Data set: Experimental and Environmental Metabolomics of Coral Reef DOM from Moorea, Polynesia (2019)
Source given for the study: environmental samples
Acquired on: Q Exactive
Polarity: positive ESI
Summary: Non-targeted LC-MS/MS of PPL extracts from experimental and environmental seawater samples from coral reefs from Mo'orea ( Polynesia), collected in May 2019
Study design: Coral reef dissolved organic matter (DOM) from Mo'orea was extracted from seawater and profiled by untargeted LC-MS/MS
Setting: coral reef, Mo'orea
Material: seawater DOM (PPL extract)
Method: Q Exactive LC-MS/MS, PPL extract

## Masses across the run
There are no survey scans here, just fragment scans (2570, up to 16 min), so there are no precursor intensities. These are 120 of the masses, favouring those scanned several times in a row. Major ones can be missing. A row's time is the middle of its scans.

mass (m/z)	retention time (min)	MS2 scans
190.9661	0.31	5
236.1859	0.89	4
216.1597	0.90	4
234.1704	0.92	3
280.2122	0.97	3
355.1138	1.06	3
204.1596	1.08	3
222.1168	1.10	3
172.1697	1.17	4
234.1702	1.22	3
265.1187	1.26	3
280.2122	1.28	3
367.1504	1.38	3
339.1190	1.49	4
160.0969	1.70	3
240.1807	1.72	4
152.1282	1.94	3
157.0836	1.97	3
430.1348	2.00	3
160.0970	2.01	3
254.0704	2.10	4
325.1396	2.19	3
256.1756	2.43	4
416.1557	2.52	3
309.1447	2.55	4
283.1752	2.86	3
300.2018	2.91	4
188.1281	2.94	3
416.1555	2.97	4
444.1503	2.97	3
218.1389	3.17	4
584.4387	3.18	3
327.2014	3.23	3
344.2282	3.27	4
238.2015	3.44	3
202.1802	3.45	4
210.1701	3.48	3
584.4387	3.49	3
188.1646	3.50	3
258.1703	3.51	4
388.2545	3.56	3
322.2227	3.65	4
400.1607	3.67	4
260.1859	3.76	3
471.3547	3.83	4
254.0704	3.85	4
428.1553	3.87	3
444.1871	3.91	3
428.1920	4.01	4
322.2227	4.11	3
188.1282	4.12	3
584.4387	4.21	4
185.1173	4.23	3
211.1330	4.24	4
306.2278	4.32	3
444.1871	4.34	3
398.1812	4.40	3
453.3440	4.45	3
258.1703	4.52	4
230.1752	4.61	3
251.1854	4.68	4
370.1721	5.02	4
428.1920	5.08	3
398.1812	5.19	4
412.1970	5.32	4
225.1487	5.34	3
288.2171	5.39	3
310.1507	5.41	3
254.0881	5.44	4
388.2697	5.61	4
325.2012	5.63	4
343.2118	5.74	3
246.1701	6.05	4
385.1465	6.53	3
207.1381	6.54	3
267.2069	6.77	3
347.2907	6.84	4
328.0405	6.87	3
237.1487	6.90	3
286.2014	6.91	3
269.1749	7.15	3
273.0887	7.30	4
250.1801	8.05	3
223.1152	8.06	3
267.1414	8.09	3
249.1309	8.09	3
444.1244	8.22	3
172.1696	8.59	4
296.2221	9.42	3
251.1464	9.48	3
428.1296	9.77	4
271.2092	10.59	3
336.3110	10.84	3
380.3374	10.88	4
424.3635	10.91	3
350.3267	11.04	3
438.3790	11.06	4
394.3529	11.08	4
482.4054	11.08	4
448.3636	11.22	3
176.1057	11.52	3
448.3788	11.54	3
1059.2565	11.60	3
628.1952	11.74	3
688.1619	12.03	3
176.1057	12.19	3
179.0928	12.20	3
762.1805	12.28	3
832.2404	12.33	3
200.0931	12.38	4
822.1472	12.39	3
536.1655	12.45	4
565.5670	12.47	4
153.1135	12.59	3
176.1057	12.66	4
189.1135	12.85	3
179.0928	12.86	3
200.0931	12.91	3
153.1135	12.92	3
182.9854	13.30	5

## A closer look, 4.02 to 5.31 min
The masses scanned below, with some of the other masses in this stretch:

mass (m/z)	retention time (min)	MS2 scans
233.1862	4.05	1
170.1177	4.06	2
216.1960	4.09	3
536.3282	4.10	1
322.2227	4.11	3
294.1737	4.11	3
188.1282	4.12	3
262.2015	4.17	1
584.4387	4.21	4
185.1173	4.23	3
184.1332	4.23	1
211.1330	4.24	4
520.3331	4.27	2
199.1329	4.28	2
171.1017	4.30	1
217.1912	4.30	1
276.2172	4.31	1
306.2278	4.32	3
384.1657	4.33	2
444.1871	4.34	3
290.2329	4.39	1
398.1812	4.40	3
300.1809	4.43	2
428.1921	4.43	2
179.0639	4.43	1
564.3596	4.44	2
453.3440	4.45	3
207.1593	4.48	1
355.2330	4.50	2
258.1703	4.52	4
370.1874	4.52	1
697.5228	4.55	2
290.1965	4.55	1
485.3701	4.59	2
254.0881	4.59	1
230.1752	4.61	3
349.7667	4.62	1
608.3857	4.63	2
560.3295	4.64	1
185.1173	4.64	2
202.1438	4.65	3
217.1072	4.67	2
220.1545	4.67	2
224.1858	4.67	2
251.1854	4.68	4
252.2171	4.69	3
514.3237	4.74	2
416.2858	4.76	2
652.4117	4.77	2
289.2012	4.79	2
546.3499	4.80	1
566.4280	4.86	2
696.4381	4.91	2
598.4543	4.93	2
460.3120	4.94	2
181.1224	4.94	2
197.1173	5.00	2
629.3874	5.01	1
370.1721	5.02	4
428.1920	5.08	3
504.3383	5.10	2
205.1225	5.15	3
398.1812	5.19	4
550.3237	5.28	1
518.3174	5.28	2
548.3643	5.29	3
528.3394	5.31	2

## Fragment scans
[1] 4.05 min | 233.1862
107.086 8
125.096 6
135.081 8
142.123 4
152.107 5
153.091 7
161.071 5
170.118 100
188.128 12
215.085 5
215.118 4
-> C11H25N2O3+; most likely C11H21NO3 as [M+NH4]+. No structure assigned.
Peak formulas, by exact mass: 107.086 = C8H11+; 125.096 = C8H13O+; 142.123 = C8H16NO+ (C3H9NO2 lost); 152.107 = C9H14NO+; 170.118 = C9H16NO2+; 188.128 = C9H18NO3+ (C2H7N lost)
Structure candidates for C11H21NO3 [M+NH4]+, most likely first: ethyl 9-amino-9-oxononanoate, CCOC(=O)CCCCCCCC(N)=O (11%); other (89%)

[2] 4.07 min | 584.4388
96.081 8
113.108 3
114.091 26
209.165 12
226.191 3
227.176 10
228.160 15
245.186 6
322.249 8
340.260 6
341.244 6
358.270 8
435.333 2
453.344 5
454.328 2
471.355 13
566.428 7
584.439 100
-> [M+H]+ of C30H57N5O6, probably NCCCCCC(=O)NCCCCCC(=O)NCCCCCC(=O)NCCCCCC(=O)NCCCCCC(=O)O. Likely class: Fatty Acyls.
Peak formulas, by exact mass: 96.081 = C6H10N+; 113.108 = C6H13N2+; 114.091 = C6H12NO+ (piece *C(=O)CCCCCN); 209.165 = C12H21N2O+; 226.191 = C12H24N3O+; 227.176 = C12H23N2O2+ (piece *C(=O)CCCCCNC(=O)CCCCCN); 228.160 = C12H22NO3+ (piece *CCCCCC(=O)NCCCCCC(=O)O); 245.186 = C12H25N2O3+ (piece *NCCCCCC(=O)NCCCCCC(=O)O); 322.249 = C18H32N3O2+; 340.260 = C18H34N3O3+ (piece *C(=O)CCCCCNC(=O)CCCCCNC(=O)CCCCCN); 341.244 = C18H33N2O4+ (piece *CCCCCC(=O)NCCCCCC(=O)NCCCCCC(=O)O); 358.270 = C18H36N3O4+ (piece *NCCCCCC(=O)NCCCCCC(=O)NCCCCCC(=O)O); 435.333 = C24H43N4O3+ (C6H15NO3 lost); 453.344 = C24H45N4O4+ (piece *C(=O)CCCCCNC(=O)CCCCCNC(=O)CCCCCNC(=O)CCCCCN); 454.328 = C24H44N3O5+ (piece *CCCCCC(=O)NCCCCCC(=O)NCCCCCC(=O)NCCCCCC(=O)O); 471.355 = C24H47N4O5+ (piece *NCCCCCC(=O)NCCCCCC(=O)NCCCCCC(=O)NCCCCCC(=O)O); 566.428 = C30H56N5O5+ (H2O lost); 584.439 = C30H58N5O6+ (precursor)
Structure candidates for C30H57N5O6 [M+H]+, most likely first: NCCCCCC(=O)NCCCCCC(=O)NCCCCCC(=O)NCCCCCC(=O)NCCCCCC(=O)O (80%); other (20%)

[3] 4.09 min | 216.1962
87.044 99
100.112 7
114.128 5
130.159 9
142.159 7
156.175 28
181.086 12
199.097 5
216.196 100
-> C12H26NO2+; most likely C12H25NO2 as [M+H]+. No structure assigned.
Peak formulas, by exact mass: 87.044 = C4H7O2+ (C8H19N lost); 100.112 = C6H14N+ (C6H12O2 lost); 114.128 = C7H16N+ (C5H10O2 lost); 130.159 = C8H20N+ (C4H6O2 lost); 142.159 = C9H20N+ (C3H6O2 lost); 156.175 = C10H22N+ (C2H4O2 lost); 216.196 = C12H26NO2+ (precursor)
Structure candidates for C12H25NO2 [M+H]+, most likely first: 2-(dibutylamino)ethyl acetate, CCCCN(CCCC)CCOC(C)=O (in silico) (19%); other (81%)

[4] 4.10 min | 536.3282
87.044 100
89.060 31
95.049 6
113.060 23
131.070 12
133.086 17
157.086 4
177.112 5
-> C22H50NO13+; most likely C22H46O13 as [M+NH4]+. No structure assigned. Likely class: Organooxygen compounds.
Peak formulas, by exact mass: 87.044 = C4H7O2+; 89.060 = C4H9O2+; 95.049 = C6H7O+; 113.060 = C6H9O2+; 131.070 = C6H11O3+; 133.086 = C6H13O3+; 157.086 = C8H13O3+; 177.112 = C8H17O4+

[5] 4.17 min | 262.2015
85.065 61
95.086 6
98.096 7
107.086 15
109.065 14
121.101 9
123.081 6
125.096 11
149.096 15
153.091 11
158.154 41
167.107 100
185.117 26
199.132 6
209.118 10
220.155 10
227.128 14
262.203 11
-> Ion formula C13H28NO4+; adduct and structure open. A better scan would help confirm this.
Peak formulas, by exact mass: 85.065 = C5H9O+ (C8H19NO3 lost); 95.086 = C7H11+; 107.086 = C8H11+; 109.065 = C7H9O+; 121.101 = C9H13+; 123.081 = C8H11O+; 125.096 = C8H13O+; 149.096 = C10H13O+; 158.154 = C9H20NO+ (C4H8O3 lost); 167.107 = C10H15O2+; 185.117 = C10H17O3+; 199.132 = C11H19O3+; 220.155 = C10H22NO4+ (C3H6 lost); 262.203 = C13H28NO4+ (precursor)

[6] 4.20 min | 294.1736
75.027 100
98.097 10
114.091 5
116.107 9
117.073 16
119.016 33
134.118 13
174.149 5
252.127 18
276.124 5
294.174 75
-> Tentative composition C13H28NO4S+.
Peak formulas, by exact mass: 75.027 = C3H7S+; 98.097 = C6H12N+ (C7H16O4S lost); 114.091 = C6H12NO+ (C7H16O3S lost); 116.107 = C6H14NO+ (C7H14O3S lost); 117.073 = C6H13S+ (C7H15NO4 lost); 119.016 = C4H7O2S+ (C9H21NO2 lost); 134.118 = C6H16NO2+ (C7H12O2S lost); 174.149 = C9H20NO2+ (C4H8O2S lost); 252.127 = C10H22NO4S+ (C3H6 lost); 294.174 = C13H28NO4S+ (precursor)

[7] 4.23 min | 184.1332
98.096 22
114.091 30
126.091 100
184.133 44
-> C10H18NO2+; most likely C10H17NO2 as [M+H]+. No structure assigned.
Peak formulas, by exact mass: 98.096 = C6H12N+ (C4H6O2 lost); 114.091 = C6H12NO+ (C4H6O lost); 126.091 = C7H12NO+ (C3H6O lost); 184.133 = C10H18NO2+ (precursor)
Structure candidates for C10H17NO2 [M+H]+, most likely first: 1-(3-oxobutyl)azepan-2-one, CC(=O)CCN1CCCCCC1=O (32%); other (68%)

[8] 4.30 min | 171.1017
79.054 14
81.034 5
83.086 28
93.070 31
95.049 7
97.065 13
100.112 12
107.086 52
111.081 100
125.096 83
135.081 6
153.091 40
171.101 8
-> C9H15O3+; most likely C9H14O3 as [M+H]+. No structure assigned. Likely class: Lactones.
Peak formulas, by exact mass: 79.054 = C6H7+ (C3H8O3 lost); 81.034 = C5H5O+ (C4H10O2 lost); 83.086 = C6H11+ (C3H4O3 lost); 93.070 = C7H9+ (C2H6O3 lost); 95.049 = C6H7O+ (C3H8O2 lost); 97.065 = C6H9O+ (C3H6O2 lost); 107.086 = C8H11+ (CH2O2 + H2O lost); 111.081 = C7H11O+ (C2H4O2 lost); 125.096 = C8H13O+ (CH2O2 lost); 135.081 = C9H11O+ (2 H2O lost); 153.091 = C9H13O2+ (H2O lost); 171.101 = C9H15O3+ (precursor)

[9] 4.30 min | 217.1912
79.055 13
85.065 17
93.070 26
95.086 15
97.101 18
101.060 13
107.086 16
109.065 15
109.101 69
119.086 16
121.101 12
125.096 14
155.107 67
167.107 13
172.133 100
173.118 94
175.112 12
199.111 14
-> The ion at 109.101 would be the monomer if this is a proton-bound dimer. Mass differences fit C2H7N to 172.133. By mass alone: 172.133 C9H18NO2+, 109.101 C8H13+, 101.060 C5H9O2+, 97.101 C7H13+, 95.086 C7H11+, 85.065 C5H9O+. Formula: undetermined. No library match.

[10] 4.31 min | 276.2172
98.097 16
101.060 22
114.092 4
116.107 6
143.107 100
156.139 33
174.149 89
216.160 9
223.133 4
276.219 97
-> Tentative composition C14H30NO4+.
Peak formulas, by exact mass: 98.097 = C6H12N+ (C8H18O4 lost); 101.060 = C5H9O2+ (C9H21NO2 lost); 114.092 = C6H12NO+ (C8H18O3 lost); 116.107 = C6H14NO+ (C8H16O3 lost); 143.107 = C8H15O2+ (C6H15NO2 lost); 156.139 = C9H18NO+ (C5H12O3 lost); 174.149 = C9H20NO2+ (C5H10O2 lost); 216.160 = C11H22NO3+ (C3H8O lost); 276.219 = C14H30NO4+ (precursor)

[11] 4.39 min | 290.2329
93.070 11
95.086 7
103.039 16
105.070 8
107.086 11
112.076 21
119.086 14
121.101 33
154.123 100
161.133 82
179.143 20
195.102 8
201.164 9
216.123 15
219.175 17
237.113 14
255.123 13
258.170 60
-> Ion formula C15H32NO4+; adduct and structure open.
Peak formulas, by exact mass: 93.070 = C7H9+; 95.086 = C7H11+; 103.039 = C4H7O3+ (C11H25NO lost); 105.070 = C8H9+; 107.086 = C8H11+; 119.086 = C9H11+; 121.101 = C9H13+; 154.123 = C9H16NO+; 161.133 = C12H17+; 179.143 = C12H19O+; 201.164 = C15H21+; 219.175 = C15H23O+

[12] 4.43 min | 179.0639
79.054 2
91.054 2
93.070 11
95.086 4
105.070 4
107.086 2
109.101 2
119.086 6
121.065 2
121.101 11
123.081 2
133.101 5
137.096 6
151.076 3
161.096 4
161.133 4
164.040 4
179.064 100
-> Tentative composition C9H11N2S+. The call may need more than this one scan.

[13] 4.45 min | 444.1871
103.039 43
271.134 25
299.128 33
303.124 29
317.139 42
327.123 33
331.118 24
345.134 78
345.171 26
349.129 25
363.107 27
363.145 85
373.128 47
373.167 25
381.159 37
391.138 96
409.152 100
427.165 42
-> C20H30NO10+; most likely C20H26O10 as [M+NH4]+. No structure assigned.
Peak formulas, by exact mass: 103.039 = C4H7O3+; 271.134 = C17H19O3+; 299.128 = C18H19O4+; 303.124 = C17H19O5+; 317.139 = C18H21O5+; 327.123 = C19H19O5+; 331.118 = C18H19O6+; 345.134 = C19H21O6+; 349.129 = C18H21O7+; 363.145 = C19H23O7+; 373.128 = C20H21O7+; 391.138 = C20H23O8+ (2 H2O + NH3 lost)

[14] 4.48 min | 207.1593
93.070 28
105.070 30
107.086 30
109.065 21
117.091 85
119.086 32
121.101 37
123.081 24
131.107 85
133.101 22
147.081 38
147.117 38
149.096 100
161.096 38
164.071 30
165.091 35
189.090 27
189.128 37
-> C10H23O4+; most likely C10H22O4 as [M+H]+. No structure assigned.

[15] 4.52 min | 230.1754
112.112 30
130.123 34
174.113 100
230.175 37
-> [M+H]+ of C12H23NO3, probably Icaridin, CCC(C)OC(=O)N1CCCCC1CCO. Likely class: Piperidines.
Peak formulas, by exact mass: 112.112 = C7H14N+ (C5H10O3 lost); 130.123 = C7H16NO+ (piece *N1CCCCC1CCO); 174.113 = C8H16NO3+ (piece *OC(=O)N1CCCCC1CCO); 230.175 = C12H24NO3+ (precursor)
Structure candidates for C12H23NO3 [M+H]+, most likely first: Icaridin, CCC(C)OC(=O)N1CCCCC1CCO (81%); other (19%)

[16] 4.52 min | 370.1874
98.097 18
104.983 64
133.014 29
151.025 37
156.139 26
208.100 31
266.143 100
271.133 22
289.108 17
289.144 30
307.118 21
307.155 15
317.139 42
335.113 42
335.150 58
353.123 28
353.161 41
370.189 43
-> Tentative composition C18H28NO7+. A better scan would help confirm this.
Peak formulas, by exact mass: 104.983 = C2HO5+; 133.014 = C4H5O5+; 151.025 = C4H7O6+; 156.139 = C9H18NO+; 271.133 = C17H19O3+; 289.108 = C16H17O5+; 289.144 = C17H21O4+; 307.118 = C16H19O6+; 307.155 = C17H23O5+ (CH5NO2 lost); 317.139 = C18H21O5+ (2 H2O + NH3 lost); 335.150 = C18H23O6+ (H2O + NH3 lost); 353.161 = C18H25O7+ (NH3 lost); 370.189 = C18H28NO7+ (precursor)

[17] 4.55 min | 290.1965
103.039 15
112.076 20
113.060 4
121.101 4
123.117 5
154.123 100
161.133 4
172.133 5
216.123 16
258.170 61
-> Tentative composition C14H28NO5+.
Peak formulas, by exact mass: 103.039 = C4H7O3+ (C10H21NO2 lost); 112.076 = C6H10NO+ (C8H18O4 lost); 113.060 = C6H9O2+ (C8H19NO3 lost); 121.101 = C9H13+; 123.117 = C9H15+ (C5H13NO5 lost); 154.123 = C9H16NO+ (C5H12O4 lost); 161.133 = C12H17+; 172.133 = C9H18NO2+ (C5H10O3 lost); 216.123 = C10H18NO4+ (C4H10O lost); 258.170 = C13H24NO4+ (CH4O lost)

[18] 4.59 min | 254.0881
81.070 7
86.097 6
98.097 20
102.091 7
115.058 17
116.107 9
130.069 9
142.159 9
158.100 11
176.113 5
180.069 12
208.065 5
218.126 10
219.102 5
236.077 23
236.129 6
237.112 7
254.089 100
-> Tentative composition C9H20NO3S2+.
Peak formulas, by exact mass: 81.070 = C6H9+; 86.097 = C5H12N+ (C4H8O3S2 lost); 98.097 = C6H12N+ (C3H8O3S2 lost); 102.091 = C5H12NO+ (C4H8O2S2 lost); 115.058 = C6H11S+ (C3H9NO3S lost); 116.107 = C6H14NO+ (C3H6O2S2 lost); 130.069 = C6H12NS+ (C3H8O3S lost); 142.159 = C9H20N+ (O3S2 lost); 158.100 = C8H16NS+ (CH4O3S lost); 180.069 = C6H14NO3S+ (C3H6S lost); 236.077 = C9H18NO2S2+ (H2O lost); 254.089 = C9H20NO3S2+ (precursor)

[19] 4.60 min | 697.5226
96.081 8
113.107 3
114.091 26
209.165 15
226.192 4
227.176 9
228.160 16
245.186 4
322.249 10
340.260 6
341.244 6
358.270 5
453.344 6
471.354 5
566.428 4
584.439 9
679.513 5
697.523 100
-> [M+H]+ of C36H68N6O7, probably NCCCCCC(=O)NCCCCCC(=O)NCCCCCC(=O)NCCCCCC(=O)NCCCCCC(=O)NCCCCCC(=O)O.
Peak formulas, by exact mass: 96.081 = C6H10N+; 113.107 = C6H13N2+; 114.091 = C6H12NO+ (piece *C(=O)CCCCCN); 209.165 = C12H21N2O+; 226.192 = C12H24N3O+; 227.176 = C12H23N2O2+ (piece *C(=O)CCCCCNC(=O)CCCCCN); 228.160 = C12H22NO3+ (piece *CCCCCC(=O)NCCCCCC(=O)O); 245.186 = C12H25N2O3+ (piece *NCCCCCC(=O)NCCCCCC(=O)O); 322.249 = C18H32N3O2+; 340.260 = C18H34N3O3+ (piece *C(=O)CCCCCNC(=O)CCCCCNC(=O)CCCCCN); 341.244 = C18H33N2O4+ (piece *CCCCCC(=O)NCCCCCC(=O)NCCCCCC(=O)O); 358.270 = C18H36N3O4+ (piece *NCCCCCC(=O)NCCCCCC(=O)NCCCCCC(=O)O); 453.344 = C24H45N4O4+ (piece *C(=O)CCCCCNC(=O)CCCCCNC(=O)CCCCCNC(=O)CCCCCN); 471.354 = C24H47N4O5+ (piece *NCCCCCC(=O)NCCCCCC(=O)NCCCCCC(=O)NCCCCCC(=O)O); 566.428 = C30H56N5O5+ (C6H13NO2 lost); 584.439 = C30H58N5O6+ (C6H11NO lost); 679.513 = C36H67N6O6+ (H2O lost); 697.523 = C36H69N6O7+ (precursor)
Structure candidates for C36H68N6O7 [M+H]+, most likely first: NCCCCCC(=O)NCCCCCC(=O)NCCCCCC(=O)NCCCCCC(=O)NCCCCCC(=O)NCCCCCC(=O)O (79%); other (21%)

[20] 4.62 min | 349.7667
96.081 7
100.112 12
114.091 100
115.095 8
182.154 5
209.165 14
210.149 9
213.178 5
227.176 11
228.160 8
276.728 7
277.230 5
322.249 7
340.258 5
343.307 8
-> By mass alone: 114.091 C6H12NO+, 100.112 C6H14N+, 96.081 C6H10N+. Formula: undetermined. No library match.

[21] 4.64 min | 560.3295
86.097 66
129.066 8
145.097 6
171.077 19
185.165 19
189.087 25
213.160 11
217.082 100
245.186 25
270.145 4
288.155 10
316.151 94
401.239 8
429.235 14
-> C25H46N5O9+; most likely C25H45N5O9 as [M+H]+. No structure assigned. Likely class: Carboxylic acids and derivatives.
Peak formulas, by exact mass: 86.097 = C5H12N+; 129.066 = C5H9N2O2+; 145.097 = C6H13N2O2+; 171.077 = C7H11N2O3+; 185.165 = C10H21N2O+; 189.087 = C7H13N2O4+; 213.160 = C11H21N2O2+; 217.082 = C8H13N2O5+; 245.186 = C12H25N2O3+; 270.145 = C12H20N3O4+; 288.155 = C12H22N3O5+; 316.151 = C13H22N3O6+; 401.239 = C18H33N4O6+ (C7H13NO3 lost); 429.235 = C19H33N4O7+ (C6H13NO2 lost)

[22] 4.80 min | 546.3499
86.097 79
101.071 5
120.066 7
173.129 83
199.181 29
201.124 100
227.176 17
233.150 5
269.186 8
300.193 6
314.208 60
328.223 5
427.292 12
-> C25H48N5O8+; most likely C25H47N5O8 as [M+H]+. No structure assigned. Likely class: Carboxylic acids and derivatives.
Peak formulas, by exact mass: 86.097 = C5H12N+; 101.071 = C4H9N2O+; 120.066 = C4H10NO3+; 173.129 = C8H17N2O2+; 199.181 = C11H23N2O+; 201.124 = C9H17N2O3+; 227.176 = C12H23N2O2+; 233.150 = C10H21N2O4+; 269.186 = C14H25N2O3+; 300.193 = C14H26N3O4+; 314.208 = C15H28N3O4+; 328.223 = C16H30N3O4+; 427.292 = C21H39N4O5+ (C4H9NO3 lost)

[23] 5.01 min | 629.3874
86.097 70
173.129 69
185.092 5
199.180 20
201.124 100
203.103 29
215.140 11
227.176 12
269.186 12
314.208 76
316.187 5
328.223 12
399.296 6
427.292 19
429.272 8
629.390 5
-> C29H53N6O9+; most likely C29H52N6O9 as [M+H]+. No structure assigned. Likely class: Carboxylic acids and derivatives.
Peak formulas, by exact mass: 86.097 = C5H12N+; 173.129 = C8H17N2O2+; 185.092 = C8H13N2O3+; 199.180 = C11H23N2O+; 201.124 = C9H17N2O3+; 203.103 = C8H15N2O4+; 215.140 = C10H19N2O3+; 227.176 = C12H23N2O2+; 269.186 = C14H25N2O3+; 314.208 = C15H28N3O4+; 316.187 = C14H26N3O5+; 328.223 = C16H30N3O4+; 399.296 = C20H39N4O4+; 427.292 = C21H39N4O5+; 429.272 = C20H37N4O6+; 629.390 = C29H53N6O9+ (precursor)

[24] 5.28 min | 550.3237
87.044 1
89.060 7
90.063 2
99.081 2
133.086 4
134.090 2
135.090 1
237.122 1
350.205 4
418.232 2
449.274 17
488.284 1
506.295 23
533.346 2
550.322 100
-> C25H45N5NaO7+; most likely C25H45N5O7 as [M+Na]+. No structure assigned.
Peak formulas, by exact mass: 87.044 = C4H7O2+; 99.081 = C6H11O+; 237.122 = C10H18N2NaO3+; 350.205 = C16H29N3NaO4+; 418.232 = C20H33N3NaO5+ (C5H12N2O2 lost); 449.274 = C21H38N4NaO5+ (C4H7NO2 lost); 488.284 = C23H39N5NaO5+ (C2H6O2 lost); 506.295 = C23H41N5NaO6+ (C2H4O lost); 550.322 = C25H45N5NaO7+ (precursor)

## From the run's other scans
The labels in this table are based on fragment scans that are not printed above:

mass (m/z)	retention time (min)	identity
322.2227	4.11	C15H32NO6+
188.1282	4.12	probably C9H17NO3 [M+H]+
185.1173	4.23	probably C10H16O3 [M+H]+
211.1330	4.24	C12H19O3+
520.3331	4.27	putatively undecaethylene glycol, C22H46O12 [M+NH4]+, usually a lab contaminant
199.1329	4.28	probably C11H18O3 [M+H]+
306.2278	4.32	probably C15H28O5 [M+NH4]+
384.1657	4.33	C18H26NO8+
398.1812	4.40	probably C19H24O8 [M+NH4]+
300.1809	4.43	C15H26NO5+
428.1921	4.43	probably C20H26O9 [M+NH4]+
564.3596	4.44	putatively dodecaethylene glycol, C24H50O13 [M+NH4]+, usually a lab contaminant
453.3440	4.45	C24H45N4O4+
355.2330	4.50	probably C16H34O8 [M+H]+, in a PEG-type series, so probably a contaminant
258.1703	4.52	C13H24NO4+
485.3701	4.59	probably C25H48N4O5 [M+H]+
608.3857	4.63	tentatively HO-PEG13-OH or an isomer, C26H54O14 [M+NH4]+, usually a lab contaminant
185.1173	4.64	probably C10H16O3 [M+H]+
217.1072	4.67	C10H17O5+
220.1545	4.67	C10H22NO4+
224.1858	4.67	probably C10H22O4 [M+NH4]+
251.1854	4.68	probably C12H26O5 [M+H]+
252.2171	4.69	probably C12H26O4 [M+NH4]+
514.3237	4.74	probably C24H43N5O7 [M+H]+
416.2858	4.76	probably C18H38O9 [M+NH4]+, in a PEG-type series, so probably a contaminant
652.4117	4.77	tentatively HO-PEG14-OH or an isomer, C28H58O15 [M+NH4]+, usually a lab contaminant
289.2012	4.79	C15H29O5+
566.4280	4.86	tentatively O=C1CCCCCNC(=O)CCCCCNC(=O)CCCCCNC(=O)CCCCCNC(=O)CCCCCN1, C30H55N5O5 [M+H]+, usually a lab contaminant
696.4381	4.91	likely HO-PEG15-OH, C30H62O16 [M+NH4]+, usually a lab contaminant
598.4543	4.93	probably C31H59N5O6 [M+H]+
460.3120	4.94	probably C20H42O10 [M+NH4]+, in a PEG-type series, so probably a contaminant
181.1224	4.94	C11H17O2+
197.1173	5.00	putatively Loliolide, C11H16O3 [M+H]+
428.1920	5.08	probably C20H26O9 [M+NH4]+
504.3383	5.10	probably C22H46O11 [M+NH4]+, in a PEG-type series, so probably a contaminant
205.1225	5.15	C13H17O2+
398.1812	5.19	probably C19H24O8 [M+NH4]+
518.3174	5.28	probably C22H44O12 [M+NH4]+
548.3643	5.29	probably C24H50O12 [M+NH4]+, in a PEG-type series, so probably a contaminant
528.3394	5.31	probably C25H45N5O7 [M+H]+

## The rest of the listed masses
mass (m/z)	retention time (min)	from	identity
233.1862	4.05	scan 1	probably C11H21NO3 [M+NH4]+
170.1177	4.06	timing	probably [M+H-H2O]+ of the molecule that gives 188.1282 (C9H17NO3)
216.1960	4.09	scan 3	probably C12H25NO2 [M+H]+
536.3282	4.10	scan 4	probably C22H46O13 [M+NH4]+, in a PEG-type series, so probably a contaminant
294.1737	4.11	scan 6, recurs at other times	tentatively C13H28NO4S+ (perhaps background, or a peak's tail)
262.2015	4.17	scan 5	probably C13H28NO4+
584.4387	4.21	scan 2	likely NCCCCCC(=O)NCCCCCC(=O)NCCCCCC(=O)NCCCCCC(=O)NCCCCCC(=O)O, C30H57N5O6 [M+H]+, usually a lab contaminant
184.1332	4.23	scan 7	probably C10H17NO2 [M+H]+
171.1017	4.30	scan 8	probably C9H14O3 [M+H]+
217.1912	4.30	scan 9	unassigned
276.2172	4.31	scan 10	tentatively C14H30NO4+
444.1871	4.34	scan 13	probably C20H26O10 [M+NH4]+
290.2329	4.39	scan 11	C15H32NO4+
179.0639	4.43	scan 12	tentatively C9H11N2S+
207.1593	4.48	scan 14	probably C10H22O4 [M+H]+
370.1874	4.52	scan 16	tentatively C18H28NO7+
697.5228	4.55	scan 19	likely NCCCCCC(=O)NCCCCCC(=O)NCCCCCC(=O)NCCCCCC(=O)NCCCCCC(=O)NCCCCCC(=O)O, C36H68N6O7 [M+H]+, usually a lab contaminant
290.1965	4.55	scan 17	tentatively C14H28NO5+
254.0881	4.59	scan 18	tentatively C9H20NO3S2+
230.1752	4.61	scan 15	likely Icaridin, C12H23NO3 [M+H]+
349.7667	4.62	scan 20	unassigned
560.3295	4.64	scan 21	probably C25H45N5O9 [M+H]+
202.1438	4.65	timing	probably [M+NH4]+ of the molecule that gives 185.1173 (C10H16O3)
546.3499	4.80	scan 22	probably C25H47N5O8 [M+H]+
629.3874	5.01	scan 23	probably C29H52N6O9 [M+H]+
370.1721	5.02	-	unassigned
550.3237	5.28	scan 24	probably C25H45N5O7 [M+Na]+

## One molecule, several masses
- At 4.12 min, 2 masses probably come from one molecule, C9H17NO3: 188.1282 [M+H]+ and 170.1177 [M+H-H2O]+.
- At 4.64 min, 2 masses probably come from one molecule, C10H16O3: 185.1173 [M+H]+ and 202.1438 [M+NH4]+.